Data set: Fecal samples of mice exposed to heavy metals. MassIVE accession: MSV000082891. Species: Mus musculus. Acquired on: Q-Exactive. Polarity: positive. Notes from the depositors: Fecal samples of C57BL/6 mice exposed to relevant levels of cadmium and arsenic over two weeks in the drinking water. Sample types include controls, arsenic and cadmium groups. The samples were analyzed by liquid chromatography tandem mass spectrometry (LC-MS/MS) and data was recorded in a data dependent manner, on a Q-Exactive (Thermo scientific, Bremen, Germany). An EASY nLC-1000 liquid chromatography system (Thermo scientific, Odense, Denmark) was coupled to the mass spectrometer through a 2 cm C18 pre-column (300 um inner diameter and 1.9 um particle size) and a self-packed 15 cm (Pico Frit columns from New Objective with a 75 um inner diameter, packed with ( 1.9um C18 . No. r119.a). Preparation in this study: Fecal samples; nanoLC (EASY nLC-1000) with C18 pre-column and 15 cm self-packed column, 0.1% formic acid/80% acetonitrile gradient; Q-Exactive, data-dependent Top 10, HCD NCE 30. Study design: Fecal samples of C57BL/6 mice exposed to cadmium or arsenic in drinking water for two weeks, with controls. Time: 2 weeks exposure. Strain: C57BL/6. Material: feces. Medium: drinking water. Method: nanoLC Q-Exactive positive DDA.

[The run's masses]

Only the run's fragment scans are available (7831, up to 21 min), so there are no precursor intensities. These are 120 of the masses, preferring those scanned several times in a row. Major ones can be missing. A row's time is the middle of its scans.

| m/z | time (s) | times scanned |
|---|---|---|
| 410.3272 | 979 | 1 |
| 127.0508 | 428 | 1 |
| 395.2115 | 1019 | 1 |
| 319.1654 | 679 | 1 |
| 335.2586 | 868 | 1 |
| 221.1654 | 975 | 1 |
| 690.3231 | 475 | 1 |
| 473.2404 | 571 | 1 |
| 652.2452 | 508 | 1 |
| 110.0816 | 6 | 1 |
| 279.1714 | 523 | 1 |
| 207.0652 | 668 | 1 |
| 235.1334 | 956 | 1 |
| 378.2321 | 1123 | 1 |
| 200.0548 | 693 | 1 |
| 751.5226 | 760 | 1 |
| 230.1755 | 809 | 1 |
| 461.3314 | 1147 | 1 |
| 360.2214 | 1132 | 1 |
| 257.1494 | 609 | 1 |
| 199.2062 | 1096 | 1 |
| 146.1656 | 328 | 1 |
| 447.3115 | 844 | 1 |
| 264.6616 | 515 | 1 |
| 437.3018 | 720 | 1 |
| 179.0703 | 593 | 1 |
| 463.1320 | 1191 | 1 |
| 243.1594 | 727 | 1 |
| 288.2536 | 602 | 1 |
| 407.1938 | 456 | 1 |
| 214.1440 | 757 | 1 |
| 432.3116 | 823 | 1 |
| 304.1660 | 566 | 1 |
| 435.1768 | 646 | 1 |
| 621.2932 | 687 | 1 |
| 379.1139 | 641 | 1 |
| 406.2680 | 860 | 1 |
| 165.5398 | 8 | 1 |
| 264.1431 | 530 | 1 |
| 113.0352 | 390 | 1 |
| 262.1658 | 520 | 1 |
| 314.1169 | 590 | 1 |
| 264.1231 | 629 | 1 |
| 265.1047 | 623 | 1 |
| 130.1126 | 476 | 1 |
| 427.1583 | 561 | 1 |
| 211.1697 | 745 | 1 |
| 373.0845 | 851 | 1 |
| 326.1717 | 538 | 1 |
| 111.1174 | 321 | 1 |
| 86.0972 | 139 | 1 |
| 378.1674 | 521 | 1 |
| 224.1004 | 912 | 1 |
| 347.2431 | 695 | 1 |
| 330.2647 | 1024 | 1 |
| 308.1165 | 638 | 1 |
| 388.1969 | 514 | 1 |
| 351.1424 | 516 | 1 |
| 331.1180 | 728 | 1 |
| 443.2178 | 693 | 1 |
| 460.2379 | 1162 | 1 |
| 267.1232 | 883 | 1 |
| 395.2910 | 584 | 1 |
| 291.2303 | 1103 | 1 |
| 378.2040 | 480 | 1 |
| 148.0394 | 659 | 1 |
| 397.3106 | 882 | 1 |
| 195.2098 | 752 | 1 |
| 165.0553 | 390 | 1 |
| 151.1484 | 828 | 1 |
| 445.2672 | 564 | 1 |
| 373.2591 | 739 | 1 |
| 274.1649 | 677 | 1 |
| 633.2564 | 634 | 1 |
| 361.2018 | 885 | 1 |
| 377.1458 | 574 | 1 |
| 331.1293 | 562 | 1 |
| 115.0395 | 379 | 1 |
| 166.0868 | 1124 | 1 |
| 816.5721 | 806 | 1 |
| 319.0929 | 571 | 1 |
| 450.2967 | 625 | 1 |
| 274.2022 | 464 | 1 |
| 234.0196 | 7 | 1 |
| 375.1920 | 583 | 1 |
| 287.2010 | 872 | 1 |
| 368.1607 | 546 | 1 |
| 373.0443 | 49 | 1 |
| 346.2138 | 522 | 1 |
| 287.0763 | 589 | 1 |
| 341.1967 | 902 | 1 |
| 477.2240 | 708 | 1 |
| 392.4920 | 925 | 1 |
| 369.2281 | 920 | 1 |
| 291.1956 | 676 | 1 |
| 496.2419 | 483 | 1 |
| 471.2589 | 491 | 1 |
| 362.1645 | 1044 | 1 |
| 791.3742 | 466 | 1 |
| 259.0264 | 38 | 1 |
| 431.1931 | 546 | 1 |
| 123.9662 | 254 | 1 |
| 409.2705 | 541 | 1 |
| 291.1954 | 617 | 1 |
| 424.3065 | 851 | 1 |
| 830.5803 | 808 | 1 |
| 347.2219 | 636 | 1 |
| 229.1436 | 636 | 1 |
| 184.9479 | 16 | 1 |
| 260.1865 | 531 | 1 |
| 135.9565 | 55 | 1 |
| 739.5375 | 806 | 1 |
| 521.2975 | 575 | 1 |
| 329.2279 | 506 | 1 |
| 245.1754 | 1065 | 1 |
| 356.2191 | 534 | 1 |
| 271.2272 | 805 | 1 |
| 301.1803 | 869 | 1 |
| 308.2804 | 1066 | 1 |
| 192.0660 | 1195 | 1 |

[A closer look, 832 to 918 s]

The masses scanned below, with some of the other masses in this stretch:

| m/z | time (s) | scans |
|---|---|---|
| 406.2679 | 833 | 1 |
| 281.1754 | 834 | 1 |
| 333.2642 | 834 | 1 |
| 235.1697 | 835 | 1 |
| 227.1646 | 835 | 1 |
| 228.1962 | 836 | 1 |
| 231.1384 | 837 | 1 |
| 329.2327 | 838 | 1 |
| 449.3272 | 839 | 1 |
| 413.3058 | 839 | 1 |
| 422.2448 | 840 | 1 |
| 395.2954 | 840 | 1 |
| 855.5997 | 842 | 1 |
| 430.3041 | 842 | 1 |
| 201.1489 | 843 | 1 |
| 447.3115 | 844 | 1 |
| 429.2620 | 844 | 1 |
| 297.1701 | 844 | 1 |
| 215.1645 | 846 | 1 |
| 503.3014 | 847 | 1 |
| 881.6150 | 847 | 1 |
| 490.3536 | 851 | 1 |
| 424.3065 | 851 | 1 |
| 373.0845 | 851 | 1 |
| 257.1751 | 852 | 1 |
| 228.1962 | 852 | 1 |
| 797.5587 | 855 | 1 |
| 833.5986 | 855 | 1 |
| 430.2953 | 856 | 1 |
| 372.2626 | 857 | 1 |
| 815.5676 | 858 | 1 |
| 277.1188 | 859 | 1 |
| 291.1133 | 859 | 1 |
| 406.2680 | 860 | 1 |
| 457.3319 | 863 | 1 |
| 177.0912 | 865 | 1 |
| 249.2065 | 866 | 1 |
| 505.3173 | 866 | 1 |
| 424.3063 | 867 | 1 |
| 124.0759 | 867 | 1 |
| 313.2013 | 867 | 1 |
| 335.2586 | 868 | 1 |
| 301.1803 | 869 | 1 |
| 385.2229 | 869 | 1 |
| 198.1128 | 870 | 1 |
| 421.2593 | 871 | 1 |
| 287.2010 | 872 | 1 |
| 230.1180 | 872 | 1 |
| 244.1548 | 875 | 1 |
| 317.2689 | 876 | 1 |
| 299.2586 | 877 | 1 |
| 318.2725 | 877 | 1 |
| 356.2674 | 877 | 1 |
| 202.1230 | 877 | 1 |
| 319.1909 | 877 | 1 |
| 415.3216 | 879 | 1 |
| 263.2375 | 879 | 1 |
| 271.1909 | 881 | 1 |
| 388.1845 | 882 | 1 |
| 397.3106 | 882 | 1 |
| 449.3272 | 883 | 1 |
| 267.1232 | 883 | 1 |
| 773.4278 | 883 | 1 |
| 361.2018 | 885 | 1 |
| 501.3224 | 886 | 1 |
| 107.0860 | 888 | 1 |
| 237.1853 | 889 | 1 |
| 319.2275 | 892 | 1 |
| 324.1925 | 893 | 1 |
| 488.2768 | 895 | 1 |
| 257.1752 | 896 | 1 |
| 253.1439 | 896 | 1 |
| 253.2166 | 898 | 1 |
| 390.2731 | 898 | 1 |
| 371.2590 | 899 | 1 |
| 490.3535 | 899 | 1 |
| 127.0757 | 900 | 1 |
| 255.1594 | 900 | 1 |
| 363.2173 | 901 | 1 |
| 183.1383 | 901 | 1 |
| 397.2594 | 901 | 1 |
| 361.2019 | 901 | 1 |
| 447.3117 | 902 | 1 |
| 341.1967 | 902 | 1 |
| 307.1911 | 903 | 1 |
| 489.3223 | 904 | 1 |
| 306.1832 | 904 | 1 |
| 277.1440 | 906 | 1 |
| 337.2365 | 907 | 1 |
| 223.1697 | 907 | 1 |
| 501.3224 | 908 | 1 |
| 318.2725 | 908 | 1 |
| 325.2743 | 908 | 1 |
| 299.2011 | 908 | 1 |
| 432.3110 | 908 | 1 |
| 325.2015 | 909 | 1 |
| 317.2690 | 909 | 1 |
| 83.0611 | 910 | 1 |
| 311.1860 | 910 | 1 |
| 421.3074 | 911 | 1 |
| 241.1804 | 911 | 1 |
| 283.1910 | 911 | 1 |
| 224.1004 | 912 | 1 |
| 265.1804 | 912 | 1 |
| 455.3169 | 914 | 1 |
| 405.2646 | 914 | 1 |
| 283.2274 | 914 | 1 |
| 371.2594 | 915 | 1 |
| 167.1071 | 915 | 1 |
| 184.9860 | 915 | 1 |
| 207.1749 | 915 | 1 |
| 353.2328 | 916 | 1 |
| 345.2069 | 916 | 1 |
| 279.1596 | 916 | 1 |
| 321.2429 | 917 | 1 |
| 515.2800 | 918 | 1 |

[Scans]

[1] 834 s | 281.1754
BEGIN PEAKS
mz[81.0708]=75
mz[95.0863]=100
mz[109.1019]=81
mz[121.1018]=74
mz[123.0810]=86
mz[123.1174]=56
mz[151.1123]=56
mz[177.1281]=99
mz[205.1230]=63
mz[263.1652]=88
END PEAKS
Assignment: The ion is C16H25O4+. Confidence 1.00.
Fragment ions:
  81.0708 C6H9+
  95.0863 C7H11+
  109.1019 C8H13+
  121.1018 C9H13+
  123.0810 C8H11O+
  123.1174 C9H15+
  151.1123 C10H15O+
  177.1281 C12H17O+
  205.1230 C13H17O2+ loss of C3H8O2
  263.1652 C16H23O3+ loss of H2O

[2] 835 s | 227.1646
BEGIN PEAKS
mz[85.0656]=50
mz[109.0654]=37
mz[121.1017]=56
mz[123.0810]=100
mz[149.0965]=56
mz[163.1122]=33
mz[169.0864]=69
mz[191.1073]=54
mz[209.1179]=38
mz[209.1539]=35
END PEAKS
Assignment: Likely formula C13H22O3 ([M+H]+, ion C13H23O3+). Confidence 0.97.
Fragment ions:
  85.0656 C5H9O+
  109.0654 C7H9O+
  121.1017 C9H13+
  123.0810 C8H11O+
  149.0965 C10H13O+
  163.1122 C11H15O+
  169.0864 C9H13O3+ loss of C4H10
  209.1539 C13H21O2+ loss of H2O

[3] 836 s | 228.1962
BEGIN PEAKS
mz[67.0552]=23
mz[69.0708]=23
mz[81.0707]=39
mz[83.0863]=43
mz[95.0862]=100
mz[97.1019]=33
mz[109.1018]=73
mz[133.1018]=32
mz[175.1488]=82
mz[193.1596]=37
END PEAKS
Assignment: The ion is C13H26NO2+. Confidence 1.00. Likely class: Fatty Acyls.
Fragment ions:
  67.0552 C5H7+
  69.0708 C5H9+
  81.0707 C6H9+
  83.0863 C6H11+
  95.0862 C7H11+
  97.1019 C7H13+
  109.1018 C8H13+
  133.1018 C10H13+
  175.1488 C13H19+ loss of 2 H2O + NH3
  193.1596 C13H21O+ loss of H2O + NH3

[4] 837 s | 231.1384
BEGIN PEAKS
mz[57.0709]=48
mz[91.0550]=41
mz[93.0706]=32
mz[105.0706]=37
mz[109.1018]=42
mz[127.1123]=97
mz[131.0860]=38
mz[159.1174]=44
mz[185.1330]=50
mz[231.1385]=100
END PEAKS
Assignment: The ion is C15H19O2+. Confidence 1.00.
Fragment ions:
  57.0709 C4H9+
  91.0550 C7H7+
  93.0706 C7H9+
  105.0706 C8H9+
  109.1018 C8H13+
  127.1123 C8H15O+
  131.0860 C10H11+
  159.1174 C12H15+ loss of C3H4O2
  185.1330 C14H17+ loss of CH2O2
  231.1385 C15H19O2+ (precursor)

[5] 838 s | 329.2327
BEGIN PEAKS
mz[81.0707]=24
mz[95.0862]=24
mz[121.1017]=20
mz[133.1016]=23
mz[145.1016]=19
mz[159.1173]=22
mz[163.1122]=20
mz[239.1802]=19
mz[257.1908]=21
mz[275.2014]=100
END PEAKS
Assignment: Ion formula probably C18H33O5+. Confidence 0.79.
Fragment ions:
  81.0707 C6H9+
  95.0862 C7H11+
  121.1017 C9H13+
  133.1016 C10H13+
  145.1016 C11H13+
  159.1173 C12H15+
  163.1122 C11H15O+
  239.1802 C18H23+
  257.1908 C18H25O+
  275.2014 C18H27O2+ loss of 3 H2O

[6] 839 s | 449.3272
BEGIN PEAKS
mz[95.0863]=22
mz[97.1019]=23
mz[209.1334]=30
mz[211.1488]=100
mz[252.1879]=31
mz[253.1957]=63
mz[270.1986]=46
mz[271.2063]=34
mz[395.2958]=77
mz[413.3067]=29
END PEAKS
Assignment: The ion is C27H45O5+. Confidence 1.00. Likely class: Steroids and steroid derivatives.
Candidates, with the chance of each:
  CC(CCCC(C)C1C(O)CC2C3C(O)CC4CC(O)CCC4(C)C3CC(O)C21C)C(=O)O as [M+H-H2O]+: 15%
  7beta,12alpha-Dihydroxy-3-oxo-5beta-cholestan-26-oic acid, CC(CCCC(C)C1CCC2C3C(O)CC4CC(=O)CCC4(C)C3CC(O)C12C)C(=O)O as [M+H]+: 7%
  other: 78%
Fragment ions:
  95.0863 C7H11+
  97.1019 C7H13+
  209.1334 C16H17+
  211.1488 C16H19+
  270.1986 C19H26O+•
  271.2063 C19H27O+
  395.2958 C27H39O2+ loss of 3 H2O
  413.3067 C27H41O3+ loss of 2 H2O

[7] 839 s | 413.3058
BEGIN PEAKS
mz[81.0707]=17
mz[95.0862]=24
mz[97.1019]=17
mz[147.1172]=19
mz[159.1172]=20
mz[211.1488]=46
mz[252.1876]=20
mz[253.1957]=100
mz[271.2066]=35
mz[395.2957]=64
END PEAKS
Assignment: The ion is C27H41O3+. Confidence 1.00. Likely class: Steroids and steroid derivatives. Possibly formed in the source.
Fragment ions:
  81.0707 C6H9+
  95.0862 C7H11+
  97.1019 C7H13+
  147.1172 C11H15+
  159.1172 C12H15+
  211.1488 C16H19+
  252.1876 C19H24+•
  253.1957 C19H25+
  271.2066 C19H27O+
  395.2957 C27H39O2+ loss of H2O

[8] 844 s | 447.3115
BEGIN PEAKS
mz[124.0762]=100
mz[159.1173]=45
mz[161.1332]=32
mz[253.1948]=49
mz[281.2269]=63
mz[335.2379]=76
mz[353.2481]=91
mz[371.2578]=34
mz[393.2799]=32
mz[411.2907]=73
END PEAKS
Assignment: The ion is C27H43O5+. Confidence 1.00. Likely class: Steroids and steroid derivatives.
Fragment ions:
  159.1173 C12H15+
  161.1332 C12H17+
  281.2269 C21H29+
  335.2379 C24H31O+
  353.2481 C24H33O2+
  393.2799 C27H37O2+ loss of 3 H2O
  411.2907 C27H39O3+ loss of 2 H2O

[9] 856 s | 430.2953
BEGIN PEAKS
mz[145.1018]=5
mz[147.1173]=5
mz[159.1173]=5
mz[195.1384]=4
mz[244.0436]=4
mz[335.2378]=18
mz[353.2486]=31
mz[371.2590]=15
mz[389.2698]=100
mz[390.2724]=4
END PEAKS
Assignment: Ion formula probably C26H40NO4+. Another ion of the same compound would help confirm this. Confidence 0.57.
Fragment ions:
  145.1018 C11H13+
  147.1173 C11H15+
  159.1173 C12H15+
  195.1384 C12H19O2+
  335.2378 C24H31O+
  353.2486 C24H33O2+ loss of C2H7NO2
  371.2590 C24H35O3+ loss of C2H5NO
  389.2698 C24H37O4+ loss of C2H3N

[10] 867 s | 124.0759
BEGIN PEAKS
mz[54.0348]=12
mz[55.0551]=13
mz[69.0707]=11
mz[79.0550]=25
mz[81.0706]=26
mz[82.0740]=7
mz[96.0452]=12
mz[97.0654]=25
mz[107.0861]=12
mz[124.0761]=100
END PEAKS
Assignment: Precursor loses HCN to 97.0654, C2H4 to 96.0452, HNCO to 81.0706, CH3NO to 79.0550. Formula candidates: C7H10NO+, score 0.58. If C7H10NO+: fragments: 97.0654 C6H9O+, 96.0452 C5H6NO+, 81.0706 C6H9+, 79.0550 C6H7+, 69.0707 C5H9+, 55.0551 C4H7+, 54.0348 C3H4N+.

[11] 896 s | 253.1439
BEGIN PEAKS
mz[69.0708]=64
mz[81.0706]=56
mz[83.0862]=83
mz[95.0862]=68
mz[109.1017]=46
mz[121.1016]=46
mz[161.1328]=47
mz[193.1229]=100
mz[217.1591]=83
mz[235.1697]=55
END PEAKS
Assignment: Likely formula C14H20O4 ([M+H]+, ion C14H21O4+). Confidence 0.72.
Fragment ions:
  69.0708 C5H9+
  81.0706 C6H9+
  83.0862 C6H11+
  95.0862 C7H11+
  109.1017 C8H13+
  121.1016 C9H13+
  161.1328 C12H17+ loss of C2H4O4
  193.1229 C12H17O2+ loss of C2H4O2

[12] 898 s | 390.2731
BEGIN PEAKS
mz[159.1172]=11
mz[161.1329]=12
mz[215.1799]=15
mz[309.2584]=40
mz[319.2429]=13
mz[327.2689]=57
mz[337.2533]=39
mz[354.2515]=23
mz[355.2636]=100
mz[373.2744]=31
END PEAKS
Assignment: The ion is C24H37O4+. The selected precursor is its M+1 isotope peak.

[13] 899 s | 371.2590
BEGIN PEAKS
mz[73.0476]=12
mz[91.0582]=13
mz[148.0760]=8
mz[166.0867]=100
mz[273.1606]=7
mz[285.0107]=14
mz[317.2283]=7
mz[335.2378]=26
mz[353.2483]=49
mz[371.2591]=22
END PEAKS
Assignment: Likely formula C24H38O5 ([M+H-2H2O]+, ion C24H35O3+). Some main peaks are unassigned, so the spectrum may be mixed.

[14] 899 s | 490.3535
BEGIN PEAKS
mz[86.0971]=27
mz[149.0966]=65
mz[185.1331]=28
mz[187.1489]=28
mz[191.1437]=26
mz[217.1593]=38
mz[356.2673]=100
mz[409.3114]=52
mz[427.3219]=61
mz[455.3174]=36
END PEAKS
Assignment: The ion is C29H48NO5+. Confidence 0.94.
Fragment ions:
  149.0966 C10H13O+
  185.1331 C14H17+
  187.1489 C14H19+
  191.1437 C13H19O+
  217.1593 C15H21O+
  409.3114 C28H41O2+
  427.3219 C28H43O3+ loss of CH5NO2
  455.3174 C29H43O4+ loss of H2O + NH3

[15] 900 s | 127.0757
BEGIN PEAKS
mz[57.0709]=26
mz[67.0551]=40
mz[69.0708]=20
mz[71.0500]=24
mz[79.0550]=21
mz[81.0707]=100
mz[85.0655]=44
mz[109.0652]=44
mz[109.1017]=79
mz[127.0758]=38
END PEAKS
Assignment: Likely formula C7H10O2 ([M+H]+, ion C7H11O2+). Confidence 0.87.
Fragment ions:
  57.0709 C4H9+ loss of C3H2O2
  67.0551 C5H7+ loss of C2H4O2
  69.0708 C5H9+ loss of C2H2O2
  71.0500 C4H7O+ loss of C3H4O
  79.0550 C6H7+ loss of CH4O2
  81.0707 C6H9+ loss of CH2O2
  85.0655 C5H9O+ loss of C2H2O
  109.0652 C7H9O+ loss of H2O
  127.0758 C7H11O2+ (precursor)

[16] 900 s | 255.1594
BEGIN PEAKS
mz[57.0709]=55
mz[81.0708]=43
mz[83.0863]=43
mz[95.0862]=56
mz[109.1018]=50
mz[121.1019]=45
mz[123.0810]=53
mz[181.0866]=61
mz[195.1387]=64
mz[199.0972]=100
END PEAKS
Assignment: The ion is C14H23O4+. A better scan would help confirm this. Confidence 0.96.
Fragment ions:
  57.0709 C4H9+
  81.0708 C6H9+
  83.0863 C6H11+
  95.0862 C7H11+
  109.1018 C8H13+
  121.1019 C9H13+
  123.0810 C8H11O+
  181.0866 C10H13O3+ loss of C4H10O
  195.1387 C12H19O2+ loss of C2H4O2
  199.0972 C10H15O4+ loss of C4H8

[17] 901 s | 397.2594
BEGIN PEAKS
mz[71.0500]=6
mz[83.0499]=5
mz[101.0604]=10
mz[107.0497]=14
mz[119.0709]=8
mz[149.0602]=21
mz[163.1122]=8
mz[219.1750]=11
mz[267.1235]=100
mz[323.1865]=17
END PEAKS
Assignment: Likely CC(C)(C)c1cc(CCC(=O)OCC(CO)(CO)CO)cc(C(C)(C)C)c1O (C22H36O6, [M+H]+). Confidence 0.71. Likely class: Fatty Acyls.
Candidates for C22H36O6 [M+H]+, with the chance of each:
  CC(C)(C)c1cc(CCC(=O)OCC(CO)(CO)CO)cc(C(C)(C)C)c1O: 71%
  CC(C)(C)c1cc(CCC(=O)C(O)C(CO)(CO)CO)cc(C(C)(C)C)c1O: 3%
  other: 26%
Fragment ions:
  71.0500 C4H7O+
  83.0499 C5H7O+
  101.0604 C5H9O2+
  107.0497 C7H7O+ hydroxybenzyl
  119.0709 C5H11O3+ from *CC(CO)(CO)CO
  149.0602 C9H9O2+
  163.1122 C11H15O+
  219.1750 C15H23O+ from *Cc1cc(C(C)(C)C)c(O)c(C(C)(C)C)c1
  267.1235 C14H19O5+
  323.1865 C18H27O5+ loss of C4H10O

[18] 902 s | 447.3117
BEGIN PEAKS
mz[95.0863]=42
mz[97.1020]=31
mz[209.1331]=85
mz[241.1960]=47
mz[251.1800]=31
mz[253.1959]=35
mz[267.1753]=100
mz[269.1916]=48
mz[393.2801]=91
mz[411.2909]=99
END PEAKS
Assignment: Precursor loses 2 H2O to 411.2909, 3 H2O to 393.2801. Low-mass fragments fit 97.1020 C7H13+, 95.0863 C7H11+.

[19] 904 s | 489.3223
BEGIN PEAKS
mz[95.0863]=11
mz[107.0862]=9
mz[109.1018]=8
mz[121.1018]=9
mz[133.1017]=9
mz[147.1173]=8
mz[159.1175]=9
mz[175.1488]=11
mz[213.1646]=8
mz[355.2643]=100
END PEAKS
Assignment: Ion formula probably C29H45O6+. Confidence 0.81.
Candidates for C29H44O6 [M+H]+, with the chance of each:
  CC1(C)CCC2(C(=O)O)CCC3=C(CCC4C3(C)CCC3C4(C)CC(O)C(O)C3(C)C(=O)O)C2C1: 11%
  other: 89%
Fragment ions:
  95.0863 C7H11+
  107.0862 C8H11+
  109.1018 C8H13+
  121.1018 C9H13+
  133.1017 C10H13+
  147.1173 C11H15+
  159.1175 C12H15+
  175.1488 C13H19+
  213.1646 C16H21+
  355.2643 C24H35O2+

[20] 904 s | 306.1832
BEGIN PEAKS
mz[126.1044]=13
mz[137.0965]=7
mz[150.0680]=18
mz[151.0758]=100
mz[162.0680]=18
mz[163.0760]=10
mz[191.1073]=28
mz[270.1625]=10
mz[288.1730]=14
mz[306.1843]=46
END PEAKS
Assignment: Precursor loses H2O to 288.1730. Formula candidates: C16H24N3O3+, score 0.13; C14H29NO4P+, score 0.10.

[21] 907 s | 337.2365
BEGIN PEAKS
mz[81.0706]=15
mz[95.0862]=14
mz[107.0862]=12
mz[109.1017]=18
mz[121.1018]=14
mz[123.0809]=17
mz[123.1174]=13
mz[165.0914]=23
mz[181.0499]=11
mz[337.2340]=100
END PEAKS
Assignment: Low-mass fragments fit 123.1174 C9H15+, 121.1018 C9H13+, 109.1017 C8H13+, 107.0862 C8H11+, 95.0862 C7H11+, 81.0706 C6H9+. Formula candidates: C20H33O4+, score 0.21. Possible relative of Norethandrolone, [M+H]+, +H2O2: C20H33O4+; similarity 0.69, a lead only.

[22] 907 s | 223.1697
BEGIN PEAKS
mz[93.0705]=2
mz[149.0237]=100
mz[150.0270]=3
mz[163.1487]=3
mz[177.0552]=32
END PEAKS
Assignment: The ion is C14H23O2+. A better scan would help confirm this. Some main peaks are unassigned, so the spectrum may be mixed.

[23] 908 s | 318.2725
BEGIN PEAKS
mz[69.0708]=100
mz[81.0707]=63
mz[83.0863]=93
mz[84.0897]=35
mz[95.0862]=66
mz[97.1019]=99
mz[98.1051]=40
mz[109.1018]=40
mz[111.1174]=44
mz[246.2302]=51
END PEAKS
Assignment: Likely formula C18H36O4 ([M+H]+, ion C18H37O4+). The selected precursor is its M+1 isotope peak. Confidence 0.90.

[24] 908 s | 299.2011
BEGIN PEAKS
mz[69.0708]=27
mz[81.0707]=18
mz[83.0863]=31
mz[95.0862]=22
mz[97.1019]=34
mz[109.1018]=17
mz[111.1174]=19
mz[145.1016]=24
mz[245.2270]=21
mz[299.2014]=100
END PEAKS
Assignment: Ion formula probably C20H27O2+. Confidence 0.70.
Fragment ions:
  69.0708 C5H9+
  81.0707 C6H9+
  83.0863 C6H11+
  95.0862 C7H11+
  97.1019 C7H13+
  109.1018 C8H13+
  111.1174 C8H15+
  145.1016 C11H13+
  299.2014 C20H27O2+ (precursor)

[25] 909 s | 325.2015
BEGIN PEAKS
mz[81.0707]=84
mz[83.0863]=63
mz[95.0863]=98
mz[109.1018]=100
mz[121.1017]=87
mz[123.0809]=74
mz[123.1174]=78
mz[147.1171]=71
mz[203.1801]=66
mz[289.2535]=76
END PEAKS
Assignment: Likely formula C18H28O5 ([M+H]+, ion C18H29O5+). Confidence 0.77.
Fragment ions:
  81.0707 C6H9+
  83.0863 C6H11+
  95.0863 C7H11+
  109.1018 C8H13+
  121.1017 C9H13+
  123.0809 C8H11O+
  123.1174 C9H15+
  147.1171 C11H15+
  203.1801 C15H23+

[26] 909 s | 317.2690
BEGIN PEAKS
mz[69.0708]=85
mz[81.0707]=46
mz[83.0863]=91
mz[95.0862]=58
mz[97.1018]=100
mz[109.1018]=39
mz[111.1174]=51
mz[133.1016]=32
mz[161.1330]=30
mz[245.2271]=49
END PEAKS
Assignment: Likely 9,10-Dihydroxystearic acid, CCCCCCCCC(O)C(O)CCCCCCCC(=O)O or a close isomer (C18H36O4, [M+H]+). Confidence 0.83. Likely class: Fatty Acyls.
Fragment ions:
  69.0708 C5H9+
  81.0707 C6H9+
  83.0863 C6H11+
  95.0862 C7H11+
  97.1018 C7H13+
  109.1018 C8H13+
  111.1174 C8H15+
  133.1016 C10H13+
  161.1330 C12H17+
  245.2271 C18H29+

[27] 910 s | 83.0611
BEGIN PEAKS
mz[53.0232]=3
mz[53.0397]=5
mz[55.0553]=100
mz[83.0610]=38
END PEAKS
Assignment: The ion is C4H7N2+. A better scan would help confirm this.

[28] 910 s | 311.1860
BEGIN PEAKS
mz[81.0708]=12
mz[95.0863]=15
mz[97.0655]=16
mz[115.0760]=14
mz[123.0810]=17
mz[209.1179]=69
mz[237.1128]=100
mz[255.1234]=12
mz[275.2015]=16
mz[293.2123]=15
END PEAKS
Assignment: Likely formula C17H26O5 ([M+H]+, ion C17H27O5+). A better scan would help confirm this. Confidence 0.83.
Fragment ions:
  81.0708 C6H9+
  95.0863 C7H11+
  97.0655 C6H9O+
  115.0760 C6H11O2+
  123.0810 C8H11O+
  209.1179 C12H17O3+
  237.1128 C13H17O4+ loss of C4H10O
  255.1234 C13H19O5+ loss of C4H8

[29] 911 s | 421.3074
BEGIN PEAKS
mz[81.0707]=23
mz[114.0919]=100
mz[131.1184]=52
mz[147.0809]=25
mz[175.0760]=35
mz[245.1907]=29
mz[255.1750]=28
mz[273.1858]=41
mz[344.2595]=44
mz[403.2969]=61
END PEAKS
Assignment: Likely formula C24H40N2O4 ([M+H]+, ion C24H41N2O4+). Confidence 0.82.
Fragment ions:
  81.0707 C6H9+
  114.0919 C6H12NO+
  131.1184 C6H15N2O+
  147.0809 C10H11O+
  175.0760 C11H11O2+
  245.1907 C17H25O+
  273.1858 C18H25O2+
  344.2595 C22H34NO2+ loss of C2H7NO2
  403.2969 C24H39N2O3+ loss of H2O

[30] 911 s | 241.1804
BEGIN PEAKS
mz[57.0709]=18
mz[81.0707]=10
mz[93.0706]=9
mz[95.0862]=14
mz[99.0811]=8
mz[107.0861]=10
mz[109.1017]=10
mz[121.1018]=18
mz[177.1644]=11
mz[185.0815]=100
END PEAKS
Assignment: Likely formula C14H24O3 ([M+H]+, ion C14H25O3+). Some main peaks are unassigned, so the spectrum may be mixed.

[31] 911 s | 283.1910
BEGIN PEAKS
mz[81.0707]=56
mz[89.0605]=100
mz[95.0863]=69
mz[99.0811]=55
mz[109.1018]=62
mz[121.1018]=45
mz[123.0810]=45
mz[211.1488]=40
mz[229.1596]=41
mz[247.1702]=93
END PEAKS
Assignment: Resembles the [M+H-H2O]+ spectrum of FA 18:2;O3 (m/z 311.2217); the precursor differs by -C2H4. (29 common, 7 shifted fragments) Ion formula C16H27O4+. Treat the relationship as a lead only.
Fragment ions:
  81.0707 C6H9+
  95.0863 C7H11+
  109.1018 C8H13+
  121.1018 C9H13+
  123.0810 C8H11O+
  211.1488 C16H19+
  229.1596 C16H21O+ loss of 3 H2O
  247.1702 C16H23O2+ loss of 2 H2O

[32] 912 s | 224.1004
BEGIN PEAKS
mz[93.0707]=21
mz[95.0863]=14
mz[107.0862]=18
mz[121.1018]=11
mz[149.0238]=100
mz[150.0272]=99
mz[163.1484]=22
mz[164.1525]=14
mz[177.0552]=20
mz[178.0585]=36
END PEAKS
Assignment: Likely formula C12H14O4 ([M+H]+, ion C12H15O4+). The selected precursor is its M+1 isotope peak. Confidence 0.89.

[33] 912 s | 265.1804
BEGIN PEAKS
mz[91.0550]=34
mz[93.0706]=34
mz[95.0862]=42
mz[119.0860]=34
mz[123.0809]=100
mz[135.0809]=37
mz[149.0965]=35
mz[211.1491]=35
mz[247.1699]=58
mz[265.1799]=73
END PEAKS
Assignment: The ion is C16H25O3+. Confidence 1.00.
Fragment ions:
  91.0550 C7H7+
  93.0706 C7H9+
  95.0862 C7H11+
  119.0860 C9H11+
  123.0809 C8H11O+
  135.0809 C9H11O+
  149.0965 C10H13O+
  211.1491 C16H19+ loss of 3 H2O
  247.1699 C16H23O2+ loss of H2O
  265.1799 C16H25O3+ (precursor)

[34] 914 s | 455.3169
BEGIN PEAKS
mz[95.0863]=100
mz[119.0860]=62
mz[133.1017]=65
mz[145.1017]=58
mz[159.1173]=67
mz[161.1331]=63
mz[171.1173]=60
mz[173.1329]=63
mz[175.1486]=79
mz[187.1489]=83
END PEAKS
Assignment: The ion is C29H43O4+. Confidence 1.00.
Fragment ions:
  95.0863 C7H11+
  119.0860 C9H11+
  133.1017 C10H13+
  145.1017 C11H13+
  159.1173 C12H15+
  161.1331 C12H17+
  171.1173 C13H15+
  173.1329 C13H17+
  175.1486 C13H19+
  187.1489 C14H19+

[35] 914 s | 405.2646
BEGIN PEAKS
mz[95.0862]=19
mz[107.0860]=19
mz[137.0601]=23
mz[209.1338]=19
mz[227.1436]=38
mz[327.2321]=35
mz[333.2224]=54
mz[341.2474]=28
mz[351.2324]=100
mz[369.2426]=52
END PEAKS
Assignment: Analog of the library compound (CC(CCC(=O)O)C1CCC2C3C(=O)C(O)C4CC(O)CCC4(C)C3CCC12C); mass difference -2.0157, -H2. 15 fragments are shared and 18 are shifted. Likely C24H36O5, observed as [M+H]+. The formula is firmer than the structure.
Fragment ions:
  95.0862 C7H11+
  107.0860 C8H11+
  209.1338 C16H17+
  227.1436 C16H19O+
  333.2224 C24H29O+
  341.2474 C23H33O2+ loss of CH2O2 + H2O
  351.2324 C24H31O2+ loss of 3 H2O
  369.2426 C24H33O3+ loss of 2 H2O

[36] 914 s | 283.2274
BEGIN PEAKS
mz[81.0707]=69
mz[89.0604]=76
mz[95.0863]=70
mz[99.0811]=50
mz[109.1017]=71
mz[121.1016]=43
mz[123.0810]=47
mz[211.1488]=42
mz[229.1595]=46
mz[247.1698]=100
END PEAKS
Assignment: Likely formula C17H30O3 ([M+H]+, ion C17H31O3+). Confidence 0.86.
Fragment ions:
  81.0707 C6H9+
  95.0863 C7H11+
  99.0811 C6H11O+
  109.1017 C8H13+
  121.1016 C9H13+
  123.0810 C8H11O+

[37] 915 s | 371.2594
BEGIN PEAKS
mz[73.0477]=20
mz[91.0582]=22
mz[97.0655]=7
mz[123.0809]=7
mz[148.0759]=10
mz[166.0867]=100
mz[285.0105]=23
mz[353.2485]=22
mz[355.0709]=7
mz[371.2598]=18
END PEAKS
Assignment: Ion formula probably C24H35O3+. Some main peaks are unassigned, so the spectrum may be mixed.

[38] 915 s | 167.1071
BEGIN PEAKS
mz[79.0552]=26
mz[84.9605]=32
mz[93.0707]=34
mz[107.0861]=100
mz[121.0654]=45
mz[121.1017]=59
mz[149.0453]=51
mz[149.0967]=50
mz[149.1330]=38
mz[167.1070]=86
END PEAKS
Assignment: Likely formula C10H14O2 ([M+H]+, ion C10H15O2+). Confidence 0.79.
Fragment ions:
  79.0552 C6H7+ loss of C4H8O2
  93.0707 C7H9+ loss of C3H6O2
  107.0861 C8H11+ loss of C2H4O2
  121.0654 C8H9O+ loss of C2H6O
  121.1017 C9H13+ loss of CH2O2
  149.0967 C10H13O+ loss of H2O
  167.1070 C10H15O2+ (precursor)

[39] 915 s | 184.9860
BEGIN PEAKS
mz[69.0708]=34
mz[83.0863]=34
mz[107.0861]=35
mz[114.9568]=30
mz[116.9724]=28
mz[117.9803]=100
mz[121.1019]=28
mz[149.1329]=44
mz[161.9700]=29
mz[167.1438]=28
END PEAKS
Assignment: No annotation.

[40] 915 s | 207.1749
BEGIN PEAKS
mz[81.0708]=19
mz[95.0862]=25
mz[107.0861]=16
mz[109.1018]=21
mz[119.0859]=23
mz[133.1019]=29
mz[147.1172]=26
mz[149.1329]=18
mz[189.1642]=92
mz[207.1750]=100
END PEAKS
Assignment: The ion is C14H23O+. Confidence 1.00.
Fragment ions:
  81.0708 C6H9+
  95.0862 C7H11+
  107.0861 C8H11+
  109.1018 C8H13+ loss of C6H10O
  119.0859 C9H11+ loss of C5H12O
  133.1019 C10H13+ loss of C4H10O
  147.1172 C11H15+ loss of C3H8O
  149.1329 C11H17+ loss of C3H6O
  189.1642 C14H21+ loss of H2O
  207.1750 C14H23O+ (precursor)

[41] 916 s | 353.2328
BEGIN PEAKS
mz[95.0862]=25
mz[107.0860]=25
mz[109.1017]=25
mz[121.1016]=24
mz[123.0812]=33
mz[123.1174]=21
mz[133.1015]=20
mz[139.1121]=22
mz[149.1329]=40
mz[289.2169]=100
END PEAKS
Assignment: Likely formula C20H32O5 ([M+H]+, ion C20H33O5+). Confidence 0.90. Likely class: Prenol lipids.
Fragment ions:
  95.0862 C7H11+
  107.0860 C8H11+
  109.1017 C8H13+
  121.1016 C9H13+
  123.0812 C8H11O+
  123.1174 C9H15+
  133.1015 C10H13+
  139.1121 C9H15O+
  149.1329 C11H17+
  289.2169 C19H29O2+ loss of CH2O2 + H2O

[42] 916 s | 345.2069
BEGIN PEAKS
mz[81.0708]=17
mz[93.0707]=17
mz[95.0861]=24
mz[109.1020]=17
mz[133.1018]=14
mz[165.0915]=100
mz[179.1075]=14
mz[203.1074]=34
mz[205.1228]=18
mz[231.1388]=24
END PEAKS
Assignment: The ion is C21H29O4+. Confidence 1.00.
Fragment ions:
  81.0708 C6H9+
  93.0707 C7H9+
  95.0861 C7H11+
  109.1020 C8H13+
  133.1018 C10H13+
  165.0915 C10H13O2+
  179.1075 C11H15O2+
  203.1074 C13H15O2+
  205.1228 C13H17O2+
  231.1388 C15H19O2+

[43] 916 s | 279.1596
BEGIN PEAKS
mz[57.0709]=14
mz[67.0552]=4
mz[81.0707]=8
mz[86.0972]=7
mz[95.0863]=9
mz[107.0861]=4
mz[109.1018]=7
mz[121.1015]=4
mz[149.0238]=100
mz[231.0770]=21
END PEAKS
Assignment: Likely formula C16H22O4 ([M+H]+, ion C16H23O4+). Confidence 1.00. Likely class: Benzene and substituted derivatives.
Fragment ions:
  57.0709 C4H9+
  81.0707 C6H9+
  95.0863 C7H11+
  109.1018 C8H13+
  121.1015 C9H13+
  149.0238 C8H5O3+

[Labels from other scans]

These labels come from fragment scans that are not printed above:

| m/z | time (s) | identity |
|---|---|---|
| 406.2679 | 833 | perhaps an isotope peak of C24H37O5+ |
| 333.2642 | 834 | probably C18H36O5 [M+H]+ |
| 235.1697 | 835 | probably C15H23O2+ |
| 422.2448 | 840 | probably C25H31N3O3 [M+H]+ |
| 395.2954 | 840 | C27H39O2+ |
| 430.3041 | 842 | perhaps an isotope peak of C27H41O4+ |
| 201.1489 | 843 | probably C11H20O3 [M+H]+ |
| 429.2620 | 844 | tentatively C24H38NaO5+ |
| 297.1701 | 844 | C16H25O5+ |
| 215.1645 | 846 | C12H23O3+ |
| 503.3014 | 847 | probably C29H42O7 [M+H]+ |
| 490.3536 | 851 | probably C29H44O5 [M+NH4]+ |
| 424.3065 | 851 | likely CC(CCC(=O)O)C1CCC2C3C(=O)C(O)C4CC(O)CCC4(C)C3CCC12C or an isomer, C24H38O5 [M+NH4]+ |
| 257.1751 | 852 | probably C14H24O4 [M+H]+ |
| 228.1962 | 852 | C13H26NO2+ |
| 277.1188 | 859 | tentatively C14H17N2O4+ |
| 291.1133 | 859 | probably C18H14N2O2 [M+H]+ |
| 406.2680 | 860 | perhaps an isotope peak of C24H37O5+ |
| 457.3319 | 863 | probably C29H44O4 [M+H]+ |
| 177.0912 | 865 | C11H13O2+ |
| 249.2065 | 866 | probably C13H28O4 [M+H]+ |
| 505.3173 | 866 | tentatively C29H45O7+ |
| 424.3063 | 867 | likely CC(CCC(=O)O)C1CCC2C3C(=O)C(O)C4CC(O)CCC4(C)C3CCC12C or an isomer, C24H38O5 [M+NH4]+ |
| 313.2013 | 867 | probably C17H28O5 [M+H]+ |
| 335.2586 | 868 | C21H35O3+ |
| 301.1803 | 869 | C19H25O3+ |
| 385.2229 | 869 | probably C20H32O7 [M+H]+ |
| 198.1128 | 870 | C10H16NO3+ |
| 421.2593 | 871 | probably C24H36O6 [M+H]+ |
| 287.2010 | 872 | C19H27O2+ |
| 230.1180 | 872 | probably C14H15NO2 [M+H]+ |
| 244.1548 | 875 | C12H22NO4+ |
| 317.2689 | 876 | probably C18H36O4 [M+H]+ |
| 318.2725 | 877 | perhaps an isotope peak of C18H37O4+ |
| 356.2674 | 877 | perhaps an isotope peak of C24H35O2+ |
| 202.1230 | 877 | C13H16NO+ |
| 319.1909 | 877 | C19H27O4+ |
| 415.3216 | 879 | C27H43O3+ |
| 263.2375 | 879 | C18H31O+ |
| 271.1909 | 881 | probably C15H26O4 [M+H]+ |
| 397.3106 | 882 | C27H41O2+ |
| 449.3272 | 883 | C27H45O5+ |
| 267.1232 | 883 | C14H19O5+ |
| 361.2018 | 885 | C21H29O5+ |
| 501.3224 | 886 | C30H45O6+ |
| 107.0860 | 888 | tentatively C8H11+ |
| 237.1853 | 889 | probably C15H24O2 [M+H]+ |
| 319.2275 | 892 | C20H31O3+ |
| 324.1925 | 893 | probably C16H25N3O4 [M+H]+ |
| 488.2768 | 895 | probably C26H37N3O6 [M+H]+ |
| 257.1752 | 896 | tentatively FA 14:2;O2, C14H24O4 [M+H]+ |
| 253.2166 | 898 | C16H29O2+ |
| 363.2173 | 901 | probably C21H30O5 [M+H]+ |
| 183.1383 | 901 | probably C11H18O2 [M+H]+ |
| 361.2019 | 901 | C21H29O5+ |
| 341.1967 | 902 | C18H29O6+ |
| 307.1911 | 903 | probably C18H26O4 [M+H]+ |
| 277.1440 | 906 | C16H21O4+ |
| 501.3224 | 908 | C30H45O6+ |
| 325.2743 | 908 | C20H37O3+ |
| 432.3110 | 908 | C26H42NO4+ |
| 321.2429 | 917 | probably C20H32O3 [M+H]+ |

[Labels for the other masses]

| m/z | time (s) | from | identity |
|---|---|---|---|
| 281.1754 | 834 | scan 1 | C16H25O4+ |
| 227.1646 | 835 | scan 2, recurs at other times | probably C13H22O3 [M+H]+ (perhaps background, or a peak's tail) |
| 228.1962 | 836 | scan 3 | C13H26NO2+ |
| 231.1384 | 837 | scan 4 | C15H19O2+ |
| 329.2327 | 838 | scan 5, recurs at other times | tentatively C18H33O5+ (perhaps background, or a peak's tail) |
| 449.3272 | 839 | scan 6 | C27H45O5+ |
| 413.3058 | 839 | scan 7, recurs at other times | C27H41O3+ (perhaps background, or a peak's tail) |
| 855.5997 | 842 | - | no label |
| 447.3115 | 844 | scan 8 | C27H43O5+ |
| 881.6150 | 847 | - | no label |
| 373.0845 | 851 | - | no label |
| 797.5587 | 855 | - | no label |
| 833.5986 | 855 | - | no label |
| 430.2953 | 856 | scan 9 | tentatively C26H40NO4+ |
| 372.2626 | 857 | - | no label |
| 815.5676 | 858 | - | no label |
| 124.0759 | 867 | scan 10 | no label |
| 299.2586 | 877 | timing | probably [M+H-H2O]+ of the molecule that gives 317.2689 (C18H36O4) |
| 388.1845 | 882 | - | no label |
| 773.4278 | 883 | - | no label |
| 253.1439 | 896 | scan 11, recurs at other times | probably C14H20O4 [M+H]+ (perhaps background, or a peak's tail) |
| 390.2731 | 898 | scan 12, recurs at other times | perhaps an isotope peak of C24H37O4+ (perhaps background, or a peak's tail) |
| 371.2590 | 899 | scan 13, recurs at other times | probably C24H38O5 [M+H-2H2O]+ (the spectrum may be mixed) (perhaps background, or a peak's tail) |
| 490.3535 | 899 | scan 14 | C29H48NO5+ |
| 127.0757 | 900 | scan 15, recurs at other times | probably C7H10O2 [M+H]+ (perhaps background, or a peak's tail) |
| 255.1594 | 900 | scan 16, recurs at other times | probably C14H23O4+ (perhaps background, or a peak's tail) |
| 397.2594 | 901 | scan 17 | likely CC(C)(C)c1cc(CCC(=O)OCC(CO)(CO)CO)cc(C(C)(C)C)c1O, C22H36O6 [M+H]+, usually a lab contaminant |
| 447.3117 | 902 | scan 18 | no label |
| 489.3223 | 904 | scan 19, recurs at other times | tentatively C29H45O6+ (perhaps background, or a peak's tail) |
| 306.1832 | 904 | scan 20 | no label |
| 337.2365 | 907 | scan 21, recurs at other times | no label (perhaps background, or a peak's tail) |
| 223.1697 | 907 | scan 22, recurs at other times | probably C14H23O2+ (the spectrum may be mixed) (perhaps background, or a peak's tail) |
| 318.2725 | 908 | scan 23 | perhaps an isotope peak of C18H37O4+ |
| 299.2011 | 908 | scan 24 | tentatively C20H27O2+ |
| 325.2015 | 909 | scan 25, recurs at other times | probably C18H28O5 [M+H]+ (perhaps background, or a peak's tail) |
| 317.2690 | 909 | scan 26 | likely 9,10-Dihydroxystearic acid or an isomer, C18H36O4 [M+H]+ |
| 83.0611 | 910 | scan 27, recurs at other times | probably C4H7N2+ (perhaps background, or a peak's tail) |
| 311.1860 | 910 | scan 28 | probably C17H26O5 [M+H]+ |
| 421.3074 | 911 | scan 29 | probably C24H40N2O4 [M+H]+ |
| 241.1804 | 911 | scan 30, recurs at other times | probably C14H24O3 [M+H]+ (the spectrum may be mixed) (perhaps background, or a peak's tail) |
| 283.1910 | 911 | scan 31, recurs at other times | C16H27O4+ (perhaps background, or a peak's tail) |
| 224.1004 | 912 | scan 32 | perhaps an isotope peak of C12H15O4+ |
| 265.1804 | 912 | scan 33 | C16H25O3+ |
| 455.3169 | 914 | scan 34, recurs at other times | C29H43O4+ (perhaps background, or a peak's tail) |
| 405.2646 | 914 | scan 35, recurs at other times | probably C24H36O5 [M+H]+ (perhaps background, or a peak's tail) |
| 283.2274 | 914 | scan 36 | probably C17H30O3 [M+H]+ |
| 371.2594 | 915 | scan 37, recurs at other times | tentatively C24H35O3+ (the spectrum may be mixed) (perhaps background, or a peak's tail) |
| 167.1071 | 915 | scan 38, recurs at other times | probably C10H14O2 [M+H]+ (perhaps background, or a peak's tail) |
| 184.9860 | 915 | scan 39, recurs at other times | no label (perhaps background, or a peak's tail) |
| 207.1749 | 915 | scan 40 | C14H23O+ |
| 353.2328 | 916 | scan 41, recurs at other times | probably C20H32O5 [M+H]+ (perhaps background, or a peak's tail) |
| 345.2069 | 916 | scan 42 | C21H29O4+ |
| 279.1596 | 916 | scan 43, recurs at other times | probably C16H22O4 [M+H]+ (perhaps background, or a peak's tail) |
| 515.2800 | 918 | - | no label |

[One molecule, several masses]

- At 876 s, 2 masses probably come from one molecule, C18H36O4: 317.2689 [M+H]+ and 299.2586 [M+H-H2O]+.